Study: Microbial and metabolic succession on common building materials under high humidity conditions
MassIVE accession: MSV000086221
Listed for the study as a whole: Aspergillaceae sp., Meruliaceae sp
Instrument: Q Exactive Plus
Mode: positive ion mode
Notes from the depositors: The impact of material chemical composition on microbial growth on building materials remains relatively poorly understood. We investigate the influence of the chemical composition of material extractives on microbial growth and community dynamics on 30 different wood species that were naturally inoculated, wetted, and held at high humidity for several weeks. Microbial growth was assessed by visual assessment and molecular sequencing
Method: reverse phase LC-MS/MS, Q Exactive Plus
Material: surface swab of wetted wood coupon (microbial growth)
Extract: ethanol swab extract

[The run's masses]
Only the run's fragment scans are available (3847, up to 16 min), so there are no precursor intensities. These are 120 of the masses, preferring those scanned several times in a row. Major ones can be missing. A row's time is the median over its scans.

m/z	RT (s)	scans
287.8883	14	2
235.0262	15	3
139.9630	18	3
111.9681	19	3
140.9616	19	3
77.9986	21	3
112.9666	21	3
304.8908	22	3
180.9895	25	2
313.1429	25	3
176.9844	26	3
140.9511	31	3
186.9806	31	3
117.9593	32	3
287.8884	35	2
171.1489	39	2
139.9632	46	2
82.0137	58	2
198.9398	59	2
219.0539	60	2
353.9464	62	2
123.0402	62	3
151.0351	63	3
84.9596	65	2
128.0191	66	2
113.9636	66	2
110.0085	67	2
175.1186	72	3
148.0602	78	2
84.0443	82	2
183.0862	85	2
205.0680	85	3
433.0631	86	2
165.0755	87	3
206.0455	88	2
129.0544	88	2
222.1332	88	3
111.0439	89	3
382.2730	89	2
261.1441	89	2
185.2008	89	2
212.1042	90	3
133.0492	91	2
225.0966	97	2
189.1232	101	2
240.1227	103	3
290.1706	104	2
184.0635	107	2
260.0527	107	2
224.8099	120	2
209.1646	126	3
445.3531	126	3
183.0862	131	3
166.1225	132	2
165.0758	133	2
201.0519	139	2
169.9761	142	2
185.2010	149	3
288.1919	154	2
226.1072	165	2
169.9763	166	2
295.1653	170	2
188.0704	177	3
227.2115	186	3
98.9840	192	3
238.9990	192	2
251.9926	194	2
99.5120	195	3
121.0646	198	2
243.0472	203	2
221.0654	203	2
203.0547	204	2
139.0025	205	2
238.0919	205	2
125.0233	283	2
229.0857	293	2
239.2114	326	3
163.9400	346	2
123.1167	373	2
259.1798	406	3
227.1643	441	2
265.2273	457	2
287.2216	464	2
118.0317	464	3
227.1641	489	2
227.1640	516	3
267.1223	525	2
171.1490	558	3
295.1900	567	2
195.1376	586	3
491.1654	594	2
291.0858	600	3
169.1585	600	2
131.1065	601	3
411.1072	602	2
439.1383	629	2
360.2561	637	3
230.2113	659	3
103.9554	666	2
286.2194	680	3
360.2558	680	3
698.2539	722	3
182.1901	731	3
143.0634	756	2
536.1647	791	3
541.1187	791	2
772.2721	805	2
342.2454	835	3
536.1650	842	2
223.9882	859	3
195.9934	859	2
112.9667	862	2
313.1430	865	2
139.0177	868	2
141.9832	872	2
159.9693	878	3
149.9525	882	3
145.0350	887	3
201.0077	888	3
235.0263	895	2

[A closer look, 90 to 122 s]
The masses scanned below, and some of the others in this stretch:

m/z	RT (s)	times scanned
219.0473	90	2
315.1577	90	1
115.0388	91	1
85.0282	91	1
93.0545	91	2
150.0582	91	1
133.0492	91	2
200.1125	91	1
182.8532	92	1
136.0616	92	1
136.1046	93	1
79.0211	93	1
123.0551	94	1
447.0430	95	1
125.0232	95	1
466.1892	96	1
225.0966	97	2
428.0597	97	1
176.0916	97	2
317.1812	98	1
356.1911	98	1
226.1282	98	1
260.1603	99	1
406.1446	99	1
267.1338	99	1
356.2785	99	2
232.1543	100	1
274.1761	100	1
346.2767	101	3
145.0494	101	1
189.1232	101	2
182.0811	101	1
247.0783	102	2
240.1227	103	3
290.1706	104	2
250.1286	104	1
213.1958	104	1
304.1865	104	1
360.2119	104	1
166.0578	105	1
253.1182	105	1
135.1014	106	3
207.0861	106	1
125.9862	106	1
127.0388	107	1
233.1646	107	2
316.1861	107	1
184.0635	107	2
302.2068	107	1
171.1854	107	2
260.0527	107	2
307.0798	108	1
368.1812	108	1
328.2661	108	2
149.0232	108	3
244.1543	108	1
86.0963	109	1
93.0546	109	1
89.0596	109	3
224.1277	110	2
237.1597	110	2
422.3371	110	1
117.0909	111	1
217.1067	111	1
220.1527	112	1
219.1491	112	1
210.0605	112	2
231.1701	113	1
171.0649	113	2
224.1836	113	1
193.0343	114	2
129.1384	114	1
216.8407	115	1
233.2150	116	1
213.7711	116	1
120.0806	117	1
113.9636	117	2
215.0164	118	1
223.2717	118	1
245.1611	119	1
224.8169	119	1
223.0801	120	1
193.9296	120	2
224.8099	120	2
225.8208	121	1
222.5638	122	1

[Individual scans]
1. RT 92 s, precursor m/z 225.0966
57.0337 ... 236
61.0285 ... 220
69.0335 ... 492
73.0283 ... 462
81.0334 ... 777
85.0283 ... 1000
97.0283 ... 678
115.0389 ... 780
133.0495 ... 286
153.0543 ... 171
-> Ion C8H17O7+, likely [M+H]+ of C8H16O7; structure open.
Peak assignments:
- 153.0543 C8H9O3+
- 133.0495 C5H9O4+ loss of C3H8O3
- 115.0389 C5H7O3+
- 97.0283 C5H5O2+
- 85.0283 C4H5O2+
- 81.0334 C5H5O+
- 73.0283 C3H5O2+
- 69.0335 C4H5O+
- 61.0285 C2H5O2+
- 57.0337 C3H5O+
Structure candidates for C8H16O7 [M+H]+, most likely first:
- 0.14 ethyl (2R,3S,4R,5R)-2,3,4,5,6-pentahydroxyhexanoate, CCOC(=O)C(O)C(O)C(O)C(O)CO (in silico)
- 0.03 3-ethylperoxy-2,4,5,6-tetrahydroxyhexanal, CCOOC(C(O)C=O)C(O)C(O)CO
- 0.03 CCOCC(O)C(O)C(O)C(O)C(=O)O (in silico)
- 0.80 not listed

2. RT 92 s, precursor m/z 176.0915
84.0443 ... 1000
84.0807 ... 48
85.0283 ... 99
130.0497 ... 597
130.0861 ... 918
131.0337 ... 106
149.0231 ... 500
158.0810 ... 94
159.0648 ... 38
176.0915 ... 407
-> Likely Poly(gamma-ethyl L-glutamate), CCOC(=O)CCC(N)C(=O)O (C7H13NO4, [M+H]+). Class: Carboxylic acids and derivatives.
Peak assignments:
- 176.0915 precursor
- 158.0810 C7H12NO3+ loss of H2O
- 131.0337 C5H7O4+ loss of C2H7N
- 130.0861 C6H12NO2+ loss of CH2O2
- 130.0497 C5H8NO3+ loss of C2H6O
- 85.0283 C4H5O2+ loss of C3H9NO2
- 84.0807 C5H10N+ loss of C2H4O4
- 84.0443 C4H6NO+ loss of C3H8O3
Structure candidates for C7H13NO4 [M+H]+, most likely first:
- 0.75 Poly(gamma-ethyl L-glutamate), CCOC(=O)CCC(N)C(=O)O
- 0.25 not listed

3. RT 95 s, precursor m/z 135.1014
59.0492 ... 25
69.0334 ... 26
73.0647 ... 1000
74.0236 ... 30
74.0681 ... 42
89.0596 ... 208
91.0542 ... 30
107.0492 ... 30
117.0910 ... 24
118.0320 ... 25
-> Likely 2-(2-Ethoxyethoxy)ethanol, CCOCCOCCO (C6H14O3, [M+H]+). Class: Organooxygen compounds.
Peak assignments:
- 89.0596 C4H9O2+ loss of C2H6O
- 73.0647 C4H9O+ from *CCOCC
Structure candidates for C6H14O3 [M+H]+, most likely first:
- 0.80 2-(2-Ethoxyethoxy)ethanol, CCOCCOCCO
- 0.20 not listed

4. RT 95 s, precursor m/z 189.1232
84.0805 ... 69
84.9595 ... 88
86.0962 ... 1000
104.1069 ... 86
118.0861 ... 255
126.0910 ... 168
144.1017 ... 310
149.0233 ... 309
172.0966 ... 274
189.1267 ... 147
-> Ion C8H17N2O3+, likely [M+H]+ of C8H16N2O3; structure open.
Peak assignments:
- 172.0966 C8H14NO3+ loss of NH3
- 144.1017 C7H14NO2+ loss of CH3NO
- 126.0910 C7H12NO+ loss of CH5NO2
- 118.0861 C5H12NO2+ loss of C3H5NO
- 104.1069 C5H14NO+ loss of C3H3NO2
- 86.0962 C5H12N+
- 84.0805 C5H10N+

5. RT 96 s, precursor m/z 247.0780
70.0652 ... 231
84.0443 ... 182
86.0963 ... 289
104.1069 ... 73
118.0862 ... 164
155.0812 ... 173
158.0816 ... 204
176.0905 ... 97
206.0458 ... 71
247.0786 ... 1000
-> Appears at about the same time as scan 1, and the two masses fit one molecule, C8H16O7, as [M+H]+ there and [M+Na]+ here. Going by this scan only: Fragments with one fitting formula: 155.0812 C7H11N2O2+.

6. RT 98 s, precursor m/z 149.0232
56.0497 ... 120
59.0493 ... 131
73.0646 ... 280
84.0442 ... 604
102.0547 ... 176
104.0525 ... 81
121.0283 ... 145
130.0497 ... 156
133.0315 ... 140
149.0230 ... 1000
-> Best ion formula, uncertain: C8H5O3+. Much of the strong signal is not assigned to this ion.

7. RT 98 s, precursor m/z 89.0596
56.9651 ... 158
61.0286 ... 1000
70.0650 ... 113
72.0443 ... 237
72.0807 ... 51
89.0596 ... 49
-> Precursor loses C2H4 to 61.0286. Fragments with one fitting formula: 61.0286 C2H5O2+.

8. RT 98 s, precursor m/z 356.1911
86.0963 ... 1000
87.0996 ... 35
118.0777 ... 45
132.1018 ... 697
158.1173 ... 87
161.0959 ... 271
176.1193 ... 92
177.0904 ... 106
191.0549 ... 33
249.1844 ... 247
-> Candidate ion formulas, none certain: C14H30NO9+ 0.59. If C14H30NO9+: peaks explained: 177.0904 C11H13O2+, 161.0959 C11H13O+, 158.1173 C8H16NO2+.

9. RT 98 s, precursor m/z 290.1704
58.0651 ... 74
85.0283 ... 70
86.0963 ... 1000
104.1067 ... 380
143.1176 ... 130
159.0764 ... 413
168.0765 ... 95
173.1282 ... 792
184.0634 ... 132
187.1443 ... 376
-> Ion C12H24N3O5+, likely [M+H]+ of C12H23N3O5; structure open. This scan alone may not settle the call.
Peak assignments:
- 187.1443 C9H19N2O2+
- 173.1282 C8H17N2O2+
- 159.0764 C6H11N2O3+
- 143.1176 C7H15N2O+
- 104.1067 C5H14NO+
- 86.0963 C5H12N+
- 85.0283 C4H5O2+
- 58.0651 C3H8N+
Structure candidates for C12H23N3O5 [M+H]+, most likely first:
- 0.15 Ser-Ala-Ile, CCC(C)C(NC(=O)C(C)NC(=O)C(N)CO)C(=O)O
- 0.05 Ala-Ser-Ile, CCC(C)C(NC(=O)C(CO)NC(=O)C(C)N)C(=O)O
- 0.05 Leu-Gly-Thr, CC(C)CC(N)C(=O)NCC(=O)NC(C(=O)O)C(C)O
- 0.04 Thr-Gly-Leu, CC(C)CC(NC(=O)CNC(=O)C(N)C(C)O)C(=O)O
- 0.71 not listed

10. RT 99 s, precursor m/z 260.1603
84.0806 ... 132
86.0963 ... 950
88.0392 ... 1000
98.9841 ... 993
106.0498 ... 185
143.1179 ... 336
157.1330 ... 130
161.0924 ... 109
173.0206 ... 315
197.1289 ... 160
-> Best ion formula, uncertain: C11H22N3O4+.
Peak assignments:
- 197.1289 C10H17N2O2+ loss of CH5NO2
- 161.0924 C6H13N2O3+ loss of C5H9NO
- 157.1330 C8H17N2O+
- 143.1179 C7H15N2O+
- 106.0498 C3H8NO3+
- 88.0392 C3H6NO2+
- 86.0963 C5H12N+
- 84.0806 C5H10N+

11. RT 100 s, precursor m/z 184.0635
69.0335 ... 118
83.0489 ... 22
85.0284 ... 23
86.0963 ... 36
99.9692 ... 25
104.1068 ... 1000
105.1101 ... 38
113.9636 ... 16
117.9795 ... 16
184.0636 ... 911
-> Best ion formula, uncertain: C5H14NO4S+.
Peak assignments:
- 184.0636 precursor
- 104.1068 C5H14NO+ loss of SO3
- 69.0335 C4H5O+

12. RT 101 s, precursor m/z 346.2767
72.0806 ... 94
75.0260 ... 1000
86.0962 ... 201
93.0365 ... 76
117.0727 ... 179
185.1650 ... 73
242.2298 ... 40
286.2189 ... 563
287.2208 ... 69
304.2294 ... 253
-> Precursor loses C3H6 to 304.2294. Fragments with one fitting formula: 86.0962 C5H12N+, 72.0806 C4H10N+. Candidate ion formulas, none certain: C19H40NO2S+ 0.15.

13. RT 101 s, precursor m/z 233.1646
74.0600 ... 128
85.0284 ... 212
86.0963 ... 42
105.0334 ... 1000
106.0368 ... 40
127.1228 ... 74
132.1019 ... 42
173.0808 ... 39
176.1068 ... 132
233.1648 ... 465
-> Ion C14H21N2O+, likely [M+H]+ of C14H20N2O; structure open.
Peak assignments:
- 233.1648 precursor
- 176.1068 C11H14NO+ loss of C3H7N
- 127.1228 C7H15N2+
- 105.0334 C7H5O+
- 86.0963 C5H12N+
- 74.0600 C3H8NO+

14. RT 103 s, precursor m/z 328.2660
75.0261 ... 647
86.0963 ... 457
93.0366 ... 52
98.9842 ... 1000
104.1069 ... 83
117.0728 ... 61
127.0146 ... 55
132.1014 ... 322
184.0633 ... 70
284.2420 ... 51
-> Fragments with one fitting formula: 104.1069 C5H14NO+, 86.0963 C5H12N+.

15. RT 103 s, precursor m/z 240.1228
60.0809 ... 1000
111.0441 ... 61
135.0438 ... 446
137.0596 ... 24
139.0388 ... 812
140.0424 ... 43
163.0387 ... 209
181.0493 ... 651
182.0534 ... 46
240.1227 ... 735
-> The ion is C12H18NO4+. Class: Carboxylic acids and derivatives.
Peak assignments:
- 240.1227 precursor
- 181.0493 C9H9O4+ loss of C3H9N
- 163.0387 C9H7O3+
- 139.0388 C7H7O3+
- 135.0438 C8H7O2+
- 111.0441 C6H7O2+
- 60.0809 C3H10N+

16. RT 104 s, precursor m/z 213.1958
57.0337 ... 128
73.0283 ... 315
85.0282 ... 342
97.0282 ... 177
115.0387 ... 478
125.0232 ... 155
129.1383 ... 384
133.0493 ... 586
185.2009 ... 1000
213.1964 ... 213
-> Ion C12H25N2O+, likely [M+H]+ of C12H24N2O; structure open. Much of the strong signal is not assigned to this ion.

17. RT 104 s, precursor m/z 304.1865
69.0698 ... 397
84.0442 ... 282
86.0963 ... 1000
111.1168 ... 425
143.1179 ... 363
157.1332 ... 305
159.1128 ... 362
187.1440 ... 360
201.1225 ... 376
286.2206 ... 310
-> Fragments with one fitting formula: 159.1128 C7H15N2O2+, 157.1332 C8H17N2O+, 143.1179 C7H15N2O+, 111.1168 C8H15+, 86.0963 C5H12N+, 84.0442 C4H6NO+, 69.0698 C5H9+. Candidate ion formulas, none certain: C13H26N3O5+ 0.47.

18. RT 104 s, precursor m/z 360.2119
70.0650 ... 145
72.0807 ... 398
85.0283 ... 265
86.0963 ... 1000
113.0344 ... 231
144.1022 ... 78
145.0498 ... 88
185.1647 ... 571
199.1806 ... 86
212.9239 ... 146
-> Ion C16H30N3O6+, likely [M+H]+ of C16H29N3O6; structure open.
Peak assignments:
- 199.1806 C11H23N2O+
- 185.1647 C10H21N2O+
- 145.0498 C6H9O4+
- 144.1022 C7H14NO2+
- 113.0344 C4H5N2O2+
- 86.0963 C5H12N+
- 85.0283 C4H5O2+
- 72.0807 C4H10N+
- 70.0650 C4H8N+
Structure candidates for C16H29N3O6 [M+H]+, most likely first:
- 0.07 Leu-Val-Glu, CC(C)CC(N)C(=O)NC(C(=O)NC(CCC(=O)O)C(=O)O)C(C)C
- 0.04 Ile-Val-Glu, CCC(C)C(N)C(=O)NC(C(=O)NC(CCC(=O)O)C(=O)O)C(C)C
- 0.89 not listed

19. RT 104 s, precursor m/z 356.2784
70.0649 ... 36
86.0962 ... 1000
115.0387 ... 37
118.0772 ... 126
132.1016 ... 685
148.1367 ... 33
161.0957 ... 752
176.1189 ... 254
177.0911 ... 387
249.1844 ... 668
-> Best ion formula, uncertain: C20H38NO4+. This scan alone may not settle the call.
Peak assignments:
- 177.0911 C11H13O2+
- 176.1189 C12H16O+•
- 161.0957 C11H13O+
- 118.0772 C9H10+•

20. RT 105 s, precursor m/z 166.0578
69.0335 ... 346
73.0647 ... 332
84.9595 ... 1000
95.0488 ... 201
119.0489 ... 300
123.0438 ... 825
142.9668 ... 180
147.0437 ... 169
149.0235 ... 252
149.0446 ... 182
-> The ion is C9H9O3+. The selected precursor is its M+1 isotope peak.

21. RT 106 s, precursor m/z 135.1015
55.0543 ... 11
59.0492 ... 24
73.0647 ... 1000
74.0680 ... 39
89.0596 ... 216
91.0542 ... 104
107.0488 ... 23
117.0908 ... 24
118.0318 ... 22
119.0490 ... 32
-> Likely 2-(2-Ethoxyethoxy)ethanol, CCOCCOCCO (C6H14O3, [M+H]+). Class: Organooxygen compounds.
Peak assignments:
- 89.0596 C4H9O2+ loss of C2H6O
- 73.0647 C4H9O+ from *CCOCC
Structure candidates for C6H14O3 [M+H]+, most likely first:
- 0.80 2-(2-Ethoxyethoxy)ethanol, CCOCCOCCO
- 0.20 not listed

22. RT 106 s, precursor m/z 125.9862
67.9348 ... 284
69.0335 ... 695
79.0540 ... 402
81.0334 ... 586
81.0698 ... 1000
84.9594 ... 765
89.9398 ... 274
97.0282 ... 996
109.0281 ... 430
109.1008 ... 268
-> No annotation.

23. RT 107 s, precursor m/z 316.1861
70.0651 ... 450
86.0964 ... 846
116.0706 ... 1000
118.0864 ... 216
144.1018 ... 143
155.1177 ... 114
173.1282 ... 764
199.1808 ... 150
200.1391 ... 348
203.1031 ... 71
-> Fragments with one fitting formula: 173.1282 C8H17N2O2+, 155.1177 C8H15N2O+, 144.1018 C7H14NO2+, 118.0864 C5H12NO2+, 116.0706 C5H10NO2+, 86.0964 C5H12N+, 70.0651 C4H8N+. Candidate ion formulas, none certain: C14H26N3O5+ 0.48. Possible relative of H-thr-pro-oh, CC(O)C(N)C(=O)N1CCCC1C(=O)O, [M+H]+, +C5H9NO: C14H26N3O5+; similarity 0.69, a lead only.

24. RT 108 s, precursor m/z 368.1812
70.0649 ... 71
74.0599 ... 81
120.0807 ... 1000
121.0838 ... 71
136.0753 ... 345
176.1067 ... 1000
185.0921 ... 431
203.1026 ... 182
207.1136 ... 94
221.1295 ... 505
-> [M+H]+ of C17H25N3O6; a weak lead is Thr-Thr-Phe, CC(O)C(N)C(=O)NC(C(=O)NC(Cc1ccccc1)C(=O)O)C(C)O or something close to it.
Peak assignments:
- 203.1026 C8H15N2O4+
- 185.0921 C8H13N2O3+
- 176.1067 C11H14NO+
- 136.0753 C8H10NO+
- 120.0807 C8H10N+
- 74.0599 C3H8NO+
- 70.0649 C4H8N+

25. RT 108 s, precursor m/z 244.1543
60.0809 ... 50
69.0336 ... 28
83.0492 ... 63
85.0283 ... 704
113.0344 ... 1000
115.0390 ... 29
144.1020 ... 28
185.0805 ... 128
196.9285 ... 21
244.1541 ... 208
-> Fragments are those of a acylcarnitine. Mass fits CAR 5:1, C12H21NO4, as [M+H]+.
Peak assignments:
- 244.1541 precursor
- 185.0805 C9H13O4+ loss of C3H9N
- 85.0283 C4H5O2+
- 83.0492 C5H7O+
- 60.0809 C3H10N+

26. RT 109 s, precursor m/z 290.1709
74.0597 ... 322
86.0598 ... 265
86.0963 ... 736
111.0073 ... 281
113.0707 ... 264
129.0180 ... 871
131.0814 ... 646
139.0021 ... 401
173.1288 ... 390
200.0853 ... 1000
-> Ion C12H24N3O5+, likely [M+H]+ of C12H23N3O5; structure open.
Peak assignments:
- 173.1288 C8H17N2O2+
- 131.0814 C5H11N2O2+
- 129.0180 C5H5O4+
- 113.0707 C5H9N2O+
- 111.0073 C5H3O3+
- 86.0963 C5H12N+
- 86.0598 C4H8NO+
- 74.0597 C3H8NO+
Structure candidates for C12H23N3O5 [M+H]+, most likely first:
- 0.21 Ser-Ala-Ile, CCC(C)C(NC(=O)C(C)NC(=O)C(N)CO)C(=O)O
- 0.07 Ala-Ser-Ile, CCC(C)C(NC(=O)C(CO)NC(=O)C(C)N)C(=O)O
- 0.06 Leu-Gly-Thr, CC(C)CC(N)C(=O)NCC(=O)NC(C(=O)O)C(C)O
- 0.05 Thr-Gly-Leu, CC(C)CC(NC(=O)CNC(=O)C(N)C(C)O)C(=O)O
- 0.61 not listed

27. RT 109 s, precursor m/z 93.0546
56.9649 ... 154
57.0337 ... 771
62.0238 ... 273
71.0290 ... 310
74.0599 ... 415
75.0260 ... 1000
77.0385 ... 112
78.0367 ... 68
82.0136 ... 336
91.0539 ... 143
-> The ion is C3H9O3+. Much of the strong signal is not assigned to this ion.

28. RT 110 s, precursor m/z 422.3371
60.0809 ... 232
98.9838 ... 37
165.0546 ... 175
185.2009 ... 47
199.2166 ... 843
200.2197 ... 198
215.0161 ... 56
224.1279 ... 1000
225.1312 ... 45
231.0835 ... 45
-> Formula C24H43N3O3 ([M+H]+), rings plus double bonds: 5. No structure assigned.
Peak assignments:
- 224.1279 C12H18NO3+
- 199.2166 C12H27N2+
- 185.2009 C11H25N2+
- 165.0546 C9H9O3+
- 60.0809 C3H10N+

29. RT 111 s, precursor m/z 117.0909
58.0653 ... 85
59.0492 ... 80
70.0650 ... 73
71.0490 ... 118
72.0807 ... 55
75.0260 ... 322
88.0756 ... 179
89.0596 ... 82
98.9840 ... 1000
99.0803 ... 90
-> Ion C6H13O2+, likely [M+H]+ of C6H12O2; structure open. Much of the strong signal is not assigned to this ion.

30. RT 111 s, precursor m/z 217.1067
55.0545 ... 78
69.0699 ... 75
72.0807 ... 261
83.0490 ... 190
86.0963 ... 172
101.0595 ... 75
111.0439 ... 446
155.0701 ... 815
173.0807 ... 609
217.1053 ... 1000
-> Fragments with one fitting formula: 173.0807 C8H13O4+, 155.0701 C8H11O3+, 111.0439 C6H7O2+, 101.0595 C5H9O2+, 86.0963 C5H12N+, 83.0490 C5H7O+, 72.0807 C4H10N+, 69.0699 C5H9+, 55.0545 C4H7+.

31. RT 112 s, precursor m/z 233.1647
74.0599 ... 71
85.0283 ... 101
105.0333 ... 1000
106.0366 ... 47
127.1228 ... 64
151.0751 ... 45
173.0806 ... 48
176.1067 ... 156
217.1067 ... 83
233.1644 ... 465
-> Ion C14H21N2O+, likely [M+H]+ of C14H20N2O; structure open.
Peak assignments:
- 233.1644 precursor
- 176.1067 C11H14NO+ loss of C3H7N
- 127.1228 C7H15N2+
- 105.0333 C7H5O+
- 74.0599 C3H8NO+

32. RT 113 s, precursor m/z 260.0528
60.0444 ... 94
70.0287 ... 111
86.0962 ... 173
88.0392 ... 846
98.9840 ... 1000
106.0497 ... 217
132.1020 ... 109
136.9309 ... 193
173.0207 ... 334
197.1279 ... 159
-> Likely glycero-3-phosphoserine, NC(COP(=O)(O)OCC(O)CO)C(=O)O (C6H14NO8P, [M+H]+).
Peak assignments:
- 173.0207 C3H10O6P+ loss of C3H5NO2
- 106.0497 C3H8NO3+
- 98.9840 H4O4P+
- 88.0392 C3H6NO2+
- 86.0962 C5H12N+
- 70.0287 C3H4NO+
- 60.0444 C2H6NO+
Structure candidates for C6H14NO8P [M+H]+, most likely first:
- 0.72 glycero-3-phosphoserine, NC(COP(=O)(O)OCC(O)CO)C(=O)O
- 0.05 NC(COP(=O)(O)OC(CO)CO)C(=O)O
- 0.23 not listed

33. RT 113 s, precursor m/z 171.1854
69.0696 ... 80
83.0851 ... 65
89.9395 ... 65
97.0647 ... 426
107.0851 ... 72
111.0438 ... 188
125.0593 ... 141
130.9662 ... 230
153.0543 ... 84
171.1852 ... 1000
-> Best ion formula, uncertain: C10H23N2+.

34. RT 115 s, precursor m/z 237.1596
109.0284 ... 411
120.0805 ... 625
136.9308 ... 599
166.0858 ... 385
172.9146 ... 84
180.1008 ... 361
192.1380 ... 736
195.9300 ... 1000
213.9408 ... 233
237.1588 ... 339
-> Ion C13H21N2O2+, likely [M+H]+ of C13H20N2O2; structure open.
Peak assignments:
- 237.1588 precursor
- 192.1380 C12H18NO+ loss of CH3NO
- 180.1008 C10H14NO2+ loss of C3H7N
- 166.0858 C9H12NO2+ loss of C4H9N
- 120.0805 C8H10N+
- 109.0284 C6H5O2+

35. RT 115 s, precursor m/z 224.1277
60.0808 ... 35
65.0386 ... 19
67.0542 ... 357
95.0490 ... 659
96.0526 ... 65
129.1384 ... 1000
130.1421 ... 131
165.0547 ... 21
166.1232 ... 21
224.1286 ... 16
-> Best ion formula, uncertain: C12H18NO3+.

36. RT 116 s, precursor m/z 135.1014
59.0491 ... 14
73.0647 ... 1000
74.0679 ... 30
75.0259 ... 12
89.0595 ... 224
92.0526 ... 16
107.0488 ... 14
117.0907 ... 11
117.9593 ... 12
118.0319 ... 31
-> Likely 2-(2-Ethoxyethoxy)ethanol, CCOCCOCCO (C6H14O3, [M+H]+).
Peak assignments:
- 89.0595 C4H9O2+ loss of C2H6O
- 73.0647 C4H9O+ from *CCOCC
Structure candidates for C6H14O3 [M+H]+, most likely first:
- 0.80 2-(2-Ethoxyethoxy)ethanol, CCOCCOCCO
- 0.20 not listed

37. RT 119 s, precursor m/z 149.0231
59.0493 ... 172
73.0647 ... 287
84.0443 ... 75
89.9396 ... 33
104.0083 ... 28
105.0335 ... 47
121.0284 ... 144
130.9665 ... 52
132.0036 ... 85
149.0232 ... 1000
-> Best ion formula, uncertain: C8H5O3+. This scan alone may not settle the call.

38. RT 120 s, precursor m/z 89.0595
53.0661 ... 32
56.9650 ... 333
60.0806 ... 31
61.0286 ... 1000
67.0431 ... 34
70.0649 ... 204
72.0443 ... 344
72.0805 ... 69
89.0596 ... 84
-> Precursor loses C2H4 to 61.0286. Fragments with one fitting formula: 61.0286 C2H5O2+.

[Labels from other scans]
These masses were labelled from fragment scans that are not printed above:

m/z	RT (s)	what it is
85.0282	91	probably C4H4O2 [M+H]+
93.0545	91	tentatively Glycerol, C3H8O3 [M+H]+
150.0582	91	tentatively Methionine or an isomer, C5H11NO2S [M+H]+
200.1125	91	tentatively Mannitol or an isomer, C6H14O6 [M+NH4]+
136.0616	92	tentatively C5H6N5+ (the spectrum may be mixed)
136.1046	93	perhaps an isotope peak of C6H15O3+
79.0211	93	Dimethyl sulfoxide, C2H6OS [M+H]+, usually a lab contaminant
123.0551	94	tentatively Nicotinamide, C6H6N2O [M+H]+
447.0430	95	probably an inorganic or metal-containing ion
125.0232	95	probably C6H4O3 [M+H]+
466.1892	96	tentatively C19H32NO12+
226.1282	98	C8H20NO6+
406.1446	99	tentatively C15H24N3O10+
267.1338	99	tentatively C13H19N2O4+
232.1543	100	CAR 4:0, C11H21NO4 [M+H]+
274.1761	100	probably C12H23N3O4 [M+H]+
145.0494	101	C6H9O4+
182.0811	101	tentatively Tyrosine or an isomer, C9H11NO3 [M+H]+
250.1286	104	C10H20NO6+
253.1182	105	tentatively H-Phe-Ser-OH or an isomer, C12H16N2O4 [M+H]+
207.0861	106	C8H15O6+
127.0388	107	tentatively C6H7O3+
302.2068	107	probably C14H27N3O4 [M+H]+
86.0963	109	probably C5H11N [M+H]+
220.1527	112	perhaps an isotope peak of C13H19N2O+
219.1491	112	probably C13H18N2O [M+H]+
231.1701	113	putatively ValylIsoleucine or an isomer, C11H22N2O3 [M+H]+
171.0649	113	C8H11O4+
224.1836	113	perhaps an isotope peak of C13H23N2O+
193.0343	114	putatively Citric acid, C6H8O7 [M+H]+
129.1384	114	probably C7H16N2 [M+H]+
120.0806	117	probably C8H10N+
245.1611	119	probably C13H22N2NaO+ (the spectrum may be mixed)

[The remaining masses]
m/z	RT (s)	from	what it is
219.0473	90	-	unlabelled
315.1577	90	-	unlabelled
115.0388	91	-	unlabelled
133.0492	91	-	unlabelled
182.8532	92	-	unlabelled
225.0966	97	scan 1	probably C8H16O7 [M+H]+
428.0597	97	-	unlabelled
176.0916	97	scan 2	likely Poly(gamma-ethyl L-glutamate), C7H13NO4 [M+H]+
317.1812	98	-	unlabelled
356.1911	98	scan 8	unlabelled
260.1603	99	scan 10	tentatively C11H22N3O4+
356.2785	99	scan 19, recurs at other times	tentatively C20H38NO4+ (perhaps background, or a peak's tail)
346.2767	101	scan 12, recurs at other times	unlabelled (perhaps background, or a peak's tail)
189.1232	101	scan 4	probably C8H16N2O3 [M+H]+
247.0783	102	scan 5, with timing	probably [M+Na]+ of the molecule that gives 225.0966 (C8H16O7)
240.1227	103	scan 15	C12H18NO4+
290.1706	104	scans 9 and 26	probably C12H23N3O5 [M+H]+
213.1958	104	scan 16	probably C12H24N2O [M+H]+ (the spectrum may be mixed)
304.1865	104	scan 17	unlabelled
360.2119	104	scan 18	probably C16H29N3O6 [M+H]+
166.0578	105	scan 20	perhaps an isotope peak of C9H9O3+
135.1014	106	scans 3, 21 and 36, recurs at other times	likely 2-(2-Ethoxyethoxy)ethanol, C6H14O3 [M+H]+, usually a lab contaminant (perhaps background, or a peak's tail)
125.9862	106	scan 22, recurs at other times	unlabelled (perhaps background, or a peak's tail)
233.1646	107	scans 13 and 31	probably C14H20N2O [M+H]+
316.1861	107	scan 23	unlabelled
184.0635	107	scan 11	tentatively C5H14NO4S+
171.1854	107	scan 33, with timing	probably [2M+H]+ of the molecule that gives 86.0963 (C5H11N)
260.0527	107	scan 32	likely glycero-3-phosphoserine, C6H14NO8P [M+H]+
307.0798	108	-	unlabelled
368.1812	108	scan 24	tentatively Thr-Thr-Phe or an isomer, C17H25N3O6 [M+H]+
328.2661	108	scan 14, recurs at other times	unlabelled (perhaps background, or a peak's tail)
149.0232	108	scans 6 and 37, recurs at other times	tentatively C8H5O3+ (the spectrum may be mixed) (perhaps background, or a peak's tail)
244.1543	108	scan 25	CAR 5:1, C12H21NO4 [M+H]+
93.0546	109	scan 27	probably C3H9O3+ (the spectrum may be mixed)
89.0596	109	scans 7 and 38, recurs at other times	unlabelled (perhaps background, or a peak's tail)
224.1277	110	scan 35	tentatively C12H18NO3+
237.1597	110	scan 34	probably C13H20N2O2 [M+H]+
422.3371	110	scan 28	probably C24H43N3O3 [M+H]+
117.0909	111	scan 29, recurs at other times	probably C6H12O2 [M+H]+ (the spectrum may be mixed) (perhaps background, or a peak's tail)
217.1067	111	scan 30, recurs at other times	unlabelled (perhaps background, or a peak's tail)
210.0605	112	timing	probably [M+NH4]+ of the molecule that gives 193.0343 (putatively Citric acid)
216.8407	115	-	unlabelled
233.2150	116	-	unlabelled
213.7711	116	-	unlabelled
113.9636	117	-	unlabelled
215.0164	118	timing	probably [M+Na]+ of the molecule that gives 193.0343 (putatively Citric acid)
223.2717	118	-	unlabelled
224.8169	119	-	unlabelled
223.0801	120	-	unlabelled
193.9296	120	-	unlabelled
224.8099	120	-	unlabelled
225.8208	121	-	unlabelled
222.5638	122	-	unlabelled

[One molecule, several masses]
- At 97 s, 2 masses probably come from one molecule, C8H16O7: 225.0966 [M+H]+ and 247.0783 [M+Na]+.
- At 109 s, 2 masses probably come from one molecule, C5H11N: 86.0963 [M+H]+ and 171.1854 [2M+H]+.
- At 114 s, 3 masses probably come from one molecule, putatively Citric acid (C6H8O7): 193.0343 [M+H]+, 215.0164 [M+Na]+ and 210.0605 [M+NH4]+.